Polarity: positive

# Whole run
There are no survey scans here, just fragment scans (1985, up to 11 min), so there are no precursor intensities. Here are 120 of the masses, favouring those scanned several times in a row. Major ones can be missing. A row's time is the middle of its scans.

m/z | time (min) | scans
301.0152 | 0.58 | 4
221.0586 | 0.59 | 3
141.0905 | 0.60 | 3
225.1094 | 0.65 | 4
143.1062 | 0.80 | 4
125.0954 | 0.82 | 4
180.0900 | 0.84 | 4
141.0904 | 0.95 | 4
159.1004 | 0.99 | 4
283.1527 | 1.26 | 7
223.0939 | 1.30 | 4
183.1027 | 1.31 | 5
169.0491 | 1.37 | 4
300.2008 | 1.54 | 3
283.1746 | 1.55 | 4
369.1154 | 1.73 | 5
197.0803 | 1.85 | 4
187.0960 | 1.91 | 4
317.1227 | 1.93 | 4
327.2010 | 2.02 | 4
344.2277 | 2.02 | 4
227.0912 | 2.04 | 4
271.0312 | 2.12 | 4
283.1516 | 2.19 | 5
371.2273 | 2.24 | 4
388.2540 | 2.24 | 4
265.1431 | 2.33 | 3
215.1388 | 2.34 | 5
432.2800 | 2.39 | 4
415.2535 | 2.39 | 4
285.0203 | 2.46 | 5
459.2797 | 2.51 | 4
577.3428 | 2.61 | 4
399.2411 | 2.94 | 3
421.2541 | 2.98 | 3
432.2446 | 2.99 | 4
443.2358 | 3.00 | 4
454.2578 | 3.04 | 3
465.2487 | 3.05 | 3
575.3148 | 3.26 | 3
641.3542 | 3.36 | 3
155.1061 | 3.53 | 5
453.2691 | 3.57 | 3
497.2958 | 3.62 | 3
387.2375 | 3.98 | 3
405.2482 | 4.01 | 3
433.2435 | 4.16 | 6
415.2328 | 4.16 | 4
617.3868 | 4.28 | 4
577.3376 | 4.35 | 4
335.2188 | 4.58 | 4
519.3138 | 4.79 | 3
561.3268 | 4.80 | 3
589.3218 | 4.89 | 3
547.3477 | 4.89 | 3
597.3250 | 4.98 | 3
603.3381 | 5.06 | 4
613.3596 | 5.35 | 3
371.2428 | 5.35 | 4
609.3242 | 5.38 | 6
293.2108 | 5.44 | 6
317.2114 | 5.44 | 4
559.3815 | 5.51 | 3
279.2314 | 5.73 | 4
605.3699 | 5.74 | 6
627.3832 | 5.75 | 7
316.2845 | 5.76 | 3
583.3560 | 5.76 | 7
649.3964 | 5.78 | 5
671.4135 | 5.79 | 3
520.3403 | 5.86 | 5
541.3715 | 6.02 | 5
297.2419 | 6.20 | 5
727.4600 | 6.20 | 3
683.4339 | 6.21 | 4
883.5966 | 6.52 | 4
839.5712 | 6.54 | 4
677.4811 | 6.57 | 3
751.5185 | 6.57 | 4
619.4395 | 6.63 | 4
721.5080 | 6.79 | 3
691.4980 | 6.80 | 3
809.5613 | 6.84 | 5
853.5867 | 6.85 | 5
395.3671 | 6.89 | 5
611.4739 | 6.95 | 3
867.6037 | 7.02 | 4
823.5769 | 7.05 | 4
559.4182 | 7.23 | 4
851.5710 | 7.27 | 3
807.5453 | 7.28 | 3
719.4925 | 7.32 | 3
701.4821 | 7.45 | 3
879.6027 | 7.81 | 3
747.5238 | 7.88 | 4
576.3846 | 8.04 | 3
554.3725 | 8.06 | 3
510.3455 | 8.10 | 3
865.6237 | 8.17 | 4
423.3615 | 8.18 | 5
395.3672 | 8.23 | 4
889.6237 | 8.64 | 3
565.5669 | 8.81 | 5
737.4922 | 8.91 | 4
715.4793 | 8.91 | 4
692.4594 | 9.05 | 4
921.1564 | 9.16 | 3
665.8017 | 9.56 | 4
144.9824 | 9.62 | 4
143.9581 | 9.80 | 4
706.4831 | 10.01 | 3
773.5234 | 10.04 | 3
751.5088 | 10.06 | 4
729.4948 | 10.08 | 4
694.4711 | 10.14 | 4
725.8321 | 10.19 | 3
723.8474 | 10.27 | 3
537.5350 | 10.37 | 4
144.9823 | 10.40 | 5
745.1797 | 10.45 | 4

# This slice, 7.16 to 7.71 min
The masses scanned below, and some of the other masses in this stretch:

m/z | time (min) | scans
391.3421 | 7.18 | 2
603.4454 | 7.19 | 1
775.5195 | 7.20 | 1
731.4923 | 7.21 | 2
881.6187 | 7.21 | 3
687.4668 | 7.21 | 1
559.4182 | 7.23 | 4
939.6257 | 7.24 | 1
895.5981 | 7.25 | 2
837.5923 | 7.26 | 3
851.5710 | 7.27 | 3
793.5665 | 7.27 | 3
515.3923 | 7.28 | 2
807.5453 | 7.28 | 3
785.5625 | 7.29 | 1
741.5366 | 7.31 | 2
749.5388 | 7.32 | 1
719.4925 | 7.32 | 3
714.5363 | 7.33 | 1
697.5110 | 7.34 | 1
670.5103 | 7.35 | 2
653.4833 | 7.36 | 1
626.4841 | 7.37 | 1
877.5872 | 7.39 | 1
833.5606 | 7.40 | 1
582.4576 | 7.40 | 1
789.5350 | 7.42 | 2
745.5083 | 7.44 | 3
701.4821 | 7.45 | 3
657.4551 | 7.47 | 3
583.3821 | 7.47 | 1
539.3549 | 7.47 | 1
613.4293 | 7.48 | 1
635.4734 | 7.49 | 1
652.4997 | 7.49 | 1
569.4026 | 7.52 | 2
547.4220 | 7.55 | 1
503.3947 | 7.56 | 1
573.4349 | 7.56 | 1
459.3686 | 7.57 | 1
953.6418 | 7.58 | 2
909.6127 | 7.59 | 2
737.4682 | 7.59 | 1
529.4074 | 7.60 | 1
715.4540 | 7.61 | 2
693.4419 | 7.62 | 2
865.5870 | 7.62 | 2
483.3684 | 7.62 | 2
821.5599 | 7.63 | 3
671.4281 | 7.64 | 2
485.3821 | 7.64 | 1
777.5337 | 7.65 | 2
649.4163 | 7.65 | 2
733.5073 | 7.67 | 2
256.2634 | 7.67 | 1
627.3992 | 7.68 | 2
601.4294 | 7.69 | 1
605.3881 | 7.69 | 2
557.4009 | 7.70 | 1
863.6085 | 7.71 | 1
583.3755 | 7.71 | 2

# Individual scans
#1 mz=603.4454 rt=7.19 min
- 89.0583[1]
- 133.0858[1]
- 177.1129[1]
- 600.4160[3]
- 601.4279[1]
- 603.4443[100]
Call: Ion formula probably C31H64NaO9+. This ion alone may not settle the call.

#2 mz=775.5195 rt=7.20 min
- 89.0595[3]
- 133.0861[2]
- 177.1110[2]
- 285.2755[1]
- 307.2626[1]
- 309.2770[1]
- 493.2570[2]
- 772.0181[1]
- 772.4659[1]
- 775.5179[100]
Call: Ion formula probably C41H75O13+.

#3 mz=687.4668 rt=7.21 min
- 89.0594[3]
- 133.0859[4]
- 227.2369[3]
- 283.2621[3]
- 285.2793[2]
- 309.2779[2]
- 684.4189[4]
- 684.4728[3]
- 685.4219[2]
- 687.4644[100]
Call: Small ions: 133.0859 C6H13O3+, 89.0594 C4H9O2+.

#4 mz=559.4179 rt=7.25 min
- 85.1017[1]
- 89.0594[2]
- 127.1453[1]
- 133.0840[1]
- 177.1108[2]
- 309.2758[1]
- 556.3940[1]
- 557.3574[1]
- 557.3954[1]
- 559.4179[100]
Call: C29H60NaO8+; most likely C29H60O8 as [M+Na]+. No structure assigned. This scan alone may not settle the call.
Annotated peaks:
- 85.1017 C6H13+
- 309.2758 C18H38NaO2+
- 559.4179 precursor
Possible structures for C29H60O8 [M+Na]+ (probability):
- 0.08 CCCCCCCCCCCCCCCOCCOCCOCCOCCOCCOCCOCCO
- 0.06 CCCCCCCCCCCCOCCOCCOCCOCCOCCCCCOCCOCCO
- 0.86 not listed

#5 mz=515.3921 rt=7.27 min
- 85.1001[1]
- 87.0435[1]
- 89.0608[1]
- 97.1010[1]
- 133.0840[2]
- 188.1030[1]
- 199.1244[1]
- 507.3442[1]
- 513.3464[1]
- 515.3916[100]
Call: Ion formula probably C27H56NaO7+. This scan alone may not settle the call.

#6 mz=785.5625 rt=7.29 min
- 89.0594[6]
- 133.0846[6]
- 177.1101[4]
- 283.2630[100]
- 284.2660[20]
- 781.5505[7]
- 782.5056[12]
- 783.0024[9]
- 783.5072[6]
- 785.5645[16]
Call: [M+H]+ of C40H80O14; a weak lead is CCCCCCCCCCCCCCCC(=O)OCCOCCOCCOCCOCCOCCOCCOCCOCCOCCOCCOCCO or something close to it.
Annotated peaks:
- 89.0594 C4H9O2+
- 133.0846 C6H13O3+
- 283.2630 C18H35O2+
- 785.5645 precursor

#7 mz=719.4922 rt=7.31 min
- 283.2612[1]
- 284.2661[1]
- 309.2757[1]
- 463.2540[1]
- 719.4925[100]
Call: Ion formula probably C36H72NaO12+. This scan alone may not settle the call.

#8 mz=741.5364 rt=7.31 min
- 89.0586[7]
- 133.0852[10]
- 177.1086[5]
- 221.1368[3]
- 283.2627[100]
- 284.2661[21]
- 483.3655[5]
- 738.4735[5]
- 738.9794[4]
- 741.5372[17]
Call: [M+H]+ of C38H76O13; a weak lead is CCCCCCCCCCCCCCCC(=O)OCCOCCOCCOCCOCCOCCOCCOCCOCCOCCOCCO or something close to it.
Annotated peaks:
- 89.0586 C4H9O2+
- 133.0852 C6H13O3+
- 283.2627 C18H35O2+
- 741.5372 precursor

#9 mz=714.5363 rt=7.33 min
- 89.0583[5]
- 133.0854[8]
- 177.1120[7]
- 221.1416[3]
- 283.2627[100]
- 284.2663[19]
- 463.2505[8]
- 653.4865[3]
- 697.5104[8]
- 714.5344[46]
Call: [M+NH4]+ of C36H72O12; probably CCCCCCCCCCCCCCCC(=O)OCCOCCOCCOCCOCCOCCOCCOCCOCCOCCO or a near isomer.
Annotated peaks:
- 89.0583 C4H9O2+
- 133.0854 C6H13O3+
- 177.1120 C8H17O4+
- 283.2627 C18H35O2+
- 714.5344 precursor

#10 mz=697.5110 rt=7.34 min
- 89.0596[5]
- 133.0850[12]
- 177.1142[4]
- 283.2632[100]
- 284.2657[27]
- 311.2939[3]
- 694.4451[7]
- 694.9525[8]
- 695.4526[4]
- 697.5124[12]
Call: Comes out with scan 9, and the two masses fit one molecule, C36H72O12, as [M+NH4]+ there and [M+H]+ here. That would make the ion C36H73O12+.
Annotated peaks:
- 89.0596 C4H9O2+
- 133.0850 C6H13O3+
- 283.2632 C18H35O2+
- 697.5124 precursor

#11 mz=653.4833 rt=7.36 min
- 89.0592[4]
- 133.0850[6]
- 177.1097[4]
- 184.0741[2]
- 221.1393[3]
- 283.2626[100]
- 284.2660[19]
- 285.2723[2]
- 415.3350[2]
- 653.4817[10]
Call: Ion formula probably C34H69O11+. This scan alone may not settle the call.
Annotated peaks:
- 133.0850 C6H13O3+
- 283.2626 C18H35O2+
- 653.4817 precursor
Possible structures for C34H68O11 [M+H]+ (probability):
- 0.10 CCCCCCCCCCCCCCCC(=O)OCCOCCOCCOCCOCCOCCOCCOCCOCCO
- 0.90 not listed

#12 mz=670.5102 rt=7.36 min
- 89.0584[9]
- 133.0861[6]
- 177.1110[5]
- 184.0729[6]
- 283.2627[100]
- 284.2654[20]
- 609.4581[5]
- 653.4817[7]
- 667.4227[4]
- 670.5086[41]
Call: [M+NH4]+ of C34H68O11; a weak lead is CCCCCCCCCCCCCCCC(=O)OCCOCCOCCOCCOCCOCCOCCOCCOCCO or something close to it.
Annotated peaks:
- 89.0584 C4H9O2+
- 133.0861 C6H13O3+
- 177.1110 C8H17O4+
- 283.2627 C18H35O2+
- 653.4817 C34H69O11+ (loss of NH3)
- 670.5086 precursor

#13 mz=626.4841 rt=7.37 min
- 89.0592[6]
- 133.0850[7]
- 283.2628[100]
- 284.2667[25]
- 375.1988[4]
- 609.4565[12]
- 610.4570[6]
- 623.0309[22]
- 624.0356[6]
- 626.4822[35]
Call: [M+NH4]+ of C32H64O10; probably CCCCCCCCCCCCCCCC(=O)OCCOCCOCCOCCOCCOCCOCCOCCO or a near isomer.
Annotated peaks:
- 89.0592 C4H9O2+
- 133.0850 C6H13O3+
- 283.2628 C18H35O2+
- 609.4565 C32H65O10+ (loss of NH3)
- 626.4822 precursor

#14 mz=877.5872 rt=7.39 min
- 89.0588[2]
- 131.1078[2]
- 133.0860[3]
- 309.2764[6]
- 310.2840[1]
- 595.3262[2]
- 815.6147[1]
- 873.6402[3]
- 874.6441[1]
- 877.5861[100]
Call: Small ions: 133.0860 C6H13O3+, 89.0588 C4H9O2+.

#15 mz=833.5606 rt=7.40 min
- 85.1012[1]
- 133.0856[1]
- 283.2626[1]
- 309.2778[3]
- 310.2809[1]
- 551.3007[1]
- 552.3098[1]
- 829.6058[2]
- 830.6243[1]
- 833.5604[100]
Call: Small ions: 133.0856 C6H13O3+, 85.1012 C6H13+.

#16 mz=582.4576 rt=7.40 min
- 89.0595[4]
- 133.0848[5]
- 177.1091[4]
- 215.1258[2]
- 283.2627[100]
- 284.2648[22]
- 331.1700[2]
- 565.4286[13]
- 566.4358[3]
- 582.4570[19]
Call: [M+NH4]+ of C30H60O9; probably CCCCCCCCCCCCCCCC(=O)OCCOCCOCCOCCOCCOCCOCCO or a near isomer.
Annotated peaks:
- 133.0848 C6H13O3+
- 283.2627 C18H35O2+
- 565.4286 C30H61O9+ (loss of NH3)
- 582.4570 precursor

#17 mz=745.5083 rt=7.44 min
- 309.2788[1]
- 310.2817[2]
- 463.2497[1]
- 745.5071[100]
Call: C38H74NaO12+; most likely C38H74O12 as [M+Na]+. No structure assigned.
Annotated peaks:
- 309.2788 C20H37O2+
- 745.5071 precursor
Possible structures for C38H74O12 [M+Na]+ (probability):
- 0.17 CCCCCCCCC=CCCCCCCCC(=O)OCCOCCOCCOCCOCCOCCOCCOCCOCCOCCO (in silico)
- 0.83 not listed

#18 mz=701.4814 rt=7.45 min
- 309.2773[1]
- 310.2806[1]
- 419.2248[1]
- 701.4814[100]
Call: [M+Na]+ of C36H70O11; a weak lead is CCCCCCCCC=CCCCCCCCC(=O)OCCOCCOCCOCCOCCOCCOCCOCCOCCO or something close to it.
Annotated peaks:
- 309.2773 C20H37O2+
- 701.4814 precursor

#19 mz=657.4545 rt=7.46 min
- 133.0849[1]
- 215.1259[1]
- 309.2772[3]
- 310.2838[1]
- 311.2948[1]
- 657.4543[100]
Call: [M+Na]+ of C34H66O10; a weak lead is CCCCCCCCC=CCCCCCCCC(=O)OCCOCCOCCOCCOCCOCCOCCOCCO or something close to it.
Annotated peaks:
- 215.1259 C11H19O4+
- 309.2772 C20H37O2+
- 657.4543 precursor

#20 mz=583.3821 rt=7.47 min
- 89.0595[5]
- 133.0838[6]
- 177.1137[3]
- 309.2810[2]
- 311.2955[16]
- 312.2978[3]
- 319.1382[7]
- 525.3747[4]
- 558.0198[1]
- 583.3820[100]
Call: Small ions: 89.0595 C4H9O2+.

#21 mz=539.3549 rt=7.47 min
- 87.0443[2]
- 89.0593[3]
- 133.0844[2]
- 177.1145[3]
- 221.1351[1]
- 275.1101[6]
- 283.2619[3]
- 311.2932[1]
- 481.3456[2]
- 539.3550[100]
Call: Ion formula probably C28H52NaO8+.
Annotated peaks:
- 87.0443 C4H7O2+
- 283.2619 C18H35O2+
- 311.2932 C20H39O2+
- 481.3456 C26H50NaO6+ (loss of C2H2O2)
- 539.3550 precursor

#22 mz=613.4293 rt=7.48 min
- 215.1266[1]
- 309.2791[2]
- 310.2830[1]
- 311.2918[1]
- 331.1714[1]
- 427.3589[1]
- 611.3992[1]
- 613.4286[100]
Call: Ion formula probably C32H62NaO9+. This scan alone may not settle the call.

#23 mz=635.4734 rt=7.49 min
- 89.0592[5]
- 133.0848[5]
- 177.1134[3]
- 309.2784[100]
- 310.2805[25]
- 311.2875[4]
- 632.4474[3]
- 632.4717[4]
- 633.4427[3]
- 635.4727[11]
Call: Appears at about the same time as scan 19, and the two masses fit one molecule, C34H66O10, as [M+Na]+ there and [M+H]+ here. [M+H]+ of C34H66O10; a weak lead is CCCCCCCCC=CCCCCCCCC(=O)OCCOCCOCCOCCOCCOCCOCCOCCO or something close to it.
Annotated peaks:
- 309.2784 C20H37O2+
- 635.4727 precursor

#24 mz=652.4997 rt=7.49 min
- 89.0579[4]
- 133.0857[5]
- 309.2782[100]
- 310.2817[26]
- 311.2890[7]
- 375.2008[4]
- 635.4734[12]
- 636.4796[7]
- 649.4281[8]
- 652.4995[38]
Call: Comes out with scan 19, and the two masses fit one molecule, C34H66O10, as [M+Na]+ there and [M+NH4]+ here. [M+NH4]+ of C34H66O10; a weak lead is CCCCCCCCC=CCCCCCCCC(=O)OCCOCCOCCOCCOCCOCCOCCOCCO or something close to it.
Annotated peaks:
- 309.2782 C20H37O2+
- 652.4995 precursor

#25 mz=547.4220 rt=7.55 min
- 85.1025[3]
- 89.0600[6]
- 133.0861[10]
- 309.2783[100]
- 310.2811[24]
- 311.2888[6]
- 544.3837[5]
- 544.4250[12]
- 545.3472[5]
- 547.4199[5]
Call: Ion formula probably C30H59O8+. This ion alone may not settle the call.
Annotated peaks:
- 309.2783 C20H37O2+
- 547.4199 precursor

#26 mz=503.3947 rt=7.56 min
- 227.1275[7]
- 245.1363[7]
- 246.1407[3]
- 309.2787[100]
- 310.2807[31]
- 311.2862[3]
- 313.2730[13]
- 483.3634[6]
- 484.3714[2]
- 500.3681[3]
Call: C28H55O7+; most likely C28H54O7 as [M+H]+. No structure assigned.
Annotated peaks:
- 227.1275 C12H19O4+
- 245.1363 C12H21O5+
- 309.2787 C20H37O2+
- 313.2730 C19H37O3+

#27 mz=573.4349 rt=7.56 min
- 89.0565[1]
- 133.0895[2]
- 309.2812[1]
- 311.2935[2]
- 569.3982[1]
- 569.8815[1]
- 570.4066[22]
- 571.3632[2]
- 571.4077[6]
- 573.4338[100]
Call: Ion formula probably C32H61O8+. This scan alone may not settle the call.

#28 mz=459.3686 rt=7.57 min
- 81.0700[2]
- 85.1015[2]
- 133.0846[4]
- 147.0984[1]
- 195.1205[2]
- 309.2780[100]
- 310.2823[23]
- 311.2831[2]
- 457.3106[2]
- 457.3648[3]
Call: A weak lead: FA 18:1 ester of tetraethylene glycol, C26H50O6, [M+H]+.
Annotated peaks:
- 309.2780 C20H37O2+

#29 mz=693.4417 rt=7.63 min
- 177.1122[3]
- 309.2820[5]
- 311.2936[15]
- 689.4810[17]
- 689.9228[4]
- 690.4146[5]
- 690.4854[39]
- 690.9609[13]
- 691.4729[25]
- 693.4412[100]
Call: No confident match or formula.

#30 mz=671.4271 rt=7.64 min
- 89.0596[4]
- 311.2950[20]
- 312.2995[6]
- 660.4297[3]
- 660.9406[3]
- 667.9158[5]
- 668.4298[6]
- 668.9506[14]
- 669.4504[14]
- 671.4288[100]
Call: Small ions: 89.0596 C4H9O2+.

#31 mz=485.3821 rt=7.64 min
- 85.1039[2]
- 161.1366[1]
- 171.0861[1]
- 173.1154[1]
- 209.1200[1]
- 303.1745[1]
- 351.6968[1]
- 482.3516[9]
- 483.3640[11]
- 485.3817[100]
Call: Ion formula probably C26H54NaO6+. This scan alone may not settle the call.

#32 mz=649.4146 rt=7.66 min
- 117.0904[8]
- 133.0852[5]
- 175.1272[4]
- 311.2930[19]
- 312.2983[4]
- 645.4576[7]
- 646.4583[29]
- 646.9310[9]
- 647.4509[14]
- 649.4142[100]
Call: Small ions: 133.0852 C6H13O3+, 117.0904 C6H13O2+.

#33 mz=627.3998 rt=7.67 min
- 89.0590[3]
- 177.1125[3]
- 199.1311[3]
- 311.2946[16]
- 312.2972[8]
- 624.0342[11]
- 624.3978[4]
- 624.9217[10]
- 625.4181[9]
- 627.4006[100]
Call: Small ions: 89.0590 C4H9O2+.

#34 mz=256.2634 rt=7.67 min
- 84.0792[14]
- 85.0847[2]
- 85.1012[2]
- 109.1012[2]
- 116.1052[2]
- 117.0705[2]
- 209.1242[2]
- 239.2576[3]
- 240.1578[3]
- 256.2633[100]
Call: Ion formula probably C16H34NO+.

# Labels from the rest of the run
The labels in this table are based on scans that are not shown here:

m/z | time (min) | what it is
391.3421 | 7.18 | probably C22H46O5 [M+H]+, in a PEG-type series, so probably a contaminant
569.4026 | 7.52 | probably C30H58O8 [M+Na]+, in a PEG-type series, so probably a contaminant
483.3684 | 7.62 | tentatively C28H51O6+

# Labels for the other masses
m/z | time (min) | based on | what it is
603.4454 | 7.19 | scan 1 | tentatively C31H64NaO9+, in a PEG-type series, so probably a contaminant
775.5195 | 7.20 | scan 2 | tentatively C41H75O13+
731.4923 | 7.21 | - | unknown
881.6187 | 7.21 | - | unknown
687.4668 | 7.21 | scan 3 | unknown
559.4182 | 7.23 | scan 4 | probably C29H60O8 [M+Na]+, in a PEG-type series, so probably a contaminant
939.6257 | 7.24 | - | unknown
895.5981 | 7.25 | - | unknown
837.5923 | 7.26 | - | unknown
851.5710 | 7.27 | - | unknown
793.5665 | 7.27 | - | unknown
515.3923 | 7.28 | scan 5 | tentatively C27H56NaO7+, in a PEG-type series, so probably a contaminant
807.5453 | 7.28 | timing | probably [M+Na]+ of the molecule that gives 785.5625 (C40H80O14), usually a lab contaminant
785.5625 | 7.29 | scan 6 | tentatively CCCCCCCCCCCCCCCC(=O)OCCOCCOCCOCCOCCOCCOCCOCCOCCOCCOCCOCCO or an isomer, C40H80O14 [M+H]+, usually a lab contaminant
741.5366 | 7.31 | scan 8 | tentatively CCCCCCCCCCCCCCCC(=O)OCCOCCOCCOCCOCCOCCOCCOCCOCCOCCOCCO or an isomer, C38H76O13 [M+H]+, usually a lab contaminant
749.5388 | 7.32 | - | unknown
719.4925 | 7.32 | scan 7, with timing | probably [M+Na]+ of the molecule that gives 714.5363 (C36H72O12), usually a lab contaminant
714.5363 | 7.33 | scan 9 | likely CCCCCCCCCCCCCCCC(=O)OCCOCCOCCOCCOCCOCCOCCOCCOCCOCCO or an isomer, C36H72O12 [M+NH4]+, usually a lab contaminant
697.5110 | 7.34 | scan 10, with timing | probably [M+H]+ of the molecule that gives 714.5363 (C36H72O12), usually a lab contaminant
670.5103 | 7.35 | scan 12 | tentatively CCCCCCCCCCCCCCCC(=O)OCCOCCOCCOCCOCCOCCOCCOCCOCCO or an isomer, C34H68O11 [M+NH4]+, usually a lab contaminant
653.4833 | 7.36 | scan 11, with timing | probably [M+H]+ of the molecule that gives 670.5103 (C34H68O11), usually a lab contaminant
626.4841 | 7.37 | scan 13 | likely CCCCCCCCCCCCCCCC(=O)OCCOCCOCCOCCOCCOCCOCCOCCO or an isomer, C32H64O10 [M+NH4]+, usually a lab contaminant
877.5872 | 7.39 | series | likely an ethoxylated polymer, in a series with steps of C2H4O
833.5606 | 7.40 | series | likely an ethoxylated polymer, in a series with steps of C2H4O
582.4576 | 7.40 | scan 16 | likely CCCCCCCCCCCCCCCC(=O)OCCOCCOCCOCCOCCOCCOCCO or an isomer, C30H60O9 [M+NH4]+, usually a lab contaminant
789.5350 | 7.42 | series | likely an ethoxylated polymer, in a series with steps of C2H4O
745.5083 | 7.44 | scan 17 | probably C38H74O12 [M+Na]+, in a PEG-type series, so probably a contaminant
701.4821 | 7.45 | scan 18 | tentatively CCCCCCCCC=CCCCCCCCC(=O)OCCOCCOCCOCCOCCOCCOCCOCCOCCO or an isomer, C36H70O11 [M+Na]+, usually a lab contaminant
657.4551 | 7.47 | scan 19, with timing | probably [M+Na]+ of the molecule that gives 635.4734 (C34H66O10), usually a lab contaminant
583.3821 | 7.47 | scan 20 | unknown
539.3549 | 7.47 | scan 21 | tentatively C28H52NaO8+
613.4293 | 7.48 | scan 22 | tentatively C32H62NaO9+, in a PEG-type series, so probably a contaminant
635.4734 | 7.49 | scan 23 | tentatively CCCCCCCCC=CCCCCCCCC(=O)OCCOCCOCCOCCOCCOCCOCCOCCO or an isomer, C34H66O10 [M+H]+, usually a lab contaminant
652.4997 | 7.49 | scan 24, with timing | probably [M+NH4]+ of the molecule that gives 635.4734 (C34H66O10), usually a lab contaminant
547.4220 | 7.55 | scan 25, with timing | probably [M+H]+ of the molecule that gives 569.4026 (C30H58O8), in a PEG-type series, so probably a contaminant
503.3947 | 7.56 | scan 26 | probably C28H54O7 [M+H]+
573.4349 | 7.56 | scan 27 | tentatively C32H61O8+
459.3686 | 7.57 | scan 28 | tentatively FA 18:1 ester of tetraethylene glycol, C26H50O6 [M+H]+, usually a lab contaminant
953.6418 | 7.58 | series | likely an ethoxylated polymer, in a series with steps of C2H4O
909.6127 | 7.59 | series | likely an ethoxylated polymer, in a series with steps of C2H4O
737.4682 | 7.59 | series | likely an ethoxylated polymer, in a series with steps of C2H4O
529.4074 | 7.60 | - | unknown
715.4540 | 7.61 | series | likely an ethoxylated polymer, in a series with steps of C2H4O
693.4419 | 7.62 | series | likely an ethoxylated polymer, in a series with steps of C2H4O
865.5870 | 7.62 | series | likely an ethoxylated polymer, in a series with steps of C2H4O
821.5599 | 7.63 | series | likely an ethoxylated polymer, in a series with steps of C2H4O
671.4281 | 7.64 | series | likely an ethoxylated polymer, in a series with steps of C2H4O
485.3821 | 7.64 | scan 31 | tentatively C26H54NaO6+
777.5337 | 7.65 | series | likely an ethoxylated polymer, in a series with steps of C2H4O
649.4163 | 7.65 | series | likely an ethoxylated polymer, in a series with steps of C2H4O
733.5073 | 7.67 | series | likely an ethoxylated polymer, in a series with steps of C2H4O
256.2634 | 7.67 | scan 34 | tentatively C16H34NO+
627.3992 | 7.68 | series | likely an ethoxylated polymer, in a series with steps of C2H4O
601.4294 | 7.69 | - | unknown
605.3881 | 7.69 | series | likely an ethoxylated polymer, in a series with steps of C2H4O
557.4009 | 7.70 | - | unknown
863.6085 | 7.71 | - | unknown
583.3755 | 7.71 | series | likely an ethoxylated polymer, in a series with steps of C2H4O

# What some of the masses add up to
- At 7.29 min, 2 masses probably come from one molecule, tentatively CCCCCCCCCCCCCCCC(=O)OCCOCCOCCOCCOCCOCCOCCOCCOCCOCCOCCOCCO or an isomer (C40H80O14), usually a lab contaminant: 785.5625 [M+H]+ and 807.5453 [M+Na]+.
- At 7.33 min, 3 masses probably come from one molecule, likely CCCCCCCCCCCCCCCC(=O)OCCOCCOCCOCCOCCOCCOCCOCCOCCOCCO or an isomer (C36H72O12), usually a lab contaminant: 714.5363 [M+NH4]+, 697.5110 [M+H]+ and 719.4925 [M+Na]+.
- At 7.35 min, 2 masses probably come from one molecule, tentatively CCCCCCCCCCCCCCCC(=O)OCCOCCOCCOCCOCCOCCOCCOCCOCCO or an isomer (C34H68O11), usually a lab contaminant: 670.5103 [M+NH4]+ and 653.4833 [M+H]+.
- At 7.49 min, 3 masses probably come from one molecule, tentatively CCCCCCCCC=CCCCCCCCC(=O)OCCOCCOCCOCCOCCOCCOCCOCCO or an isomer (C34H66O10), usually a lab contaminant: 635.4734 [M+H]+, 657.4551 [M+Na]+ and 652.4997 [M+NH4]+.
- At 7.52 min, 2 masses probably come from one molecule, C30H58O8, in a PEG-type series, so probably a contaminant: 569.4026 [M+Na]+ and 547.4220 [M+H]+.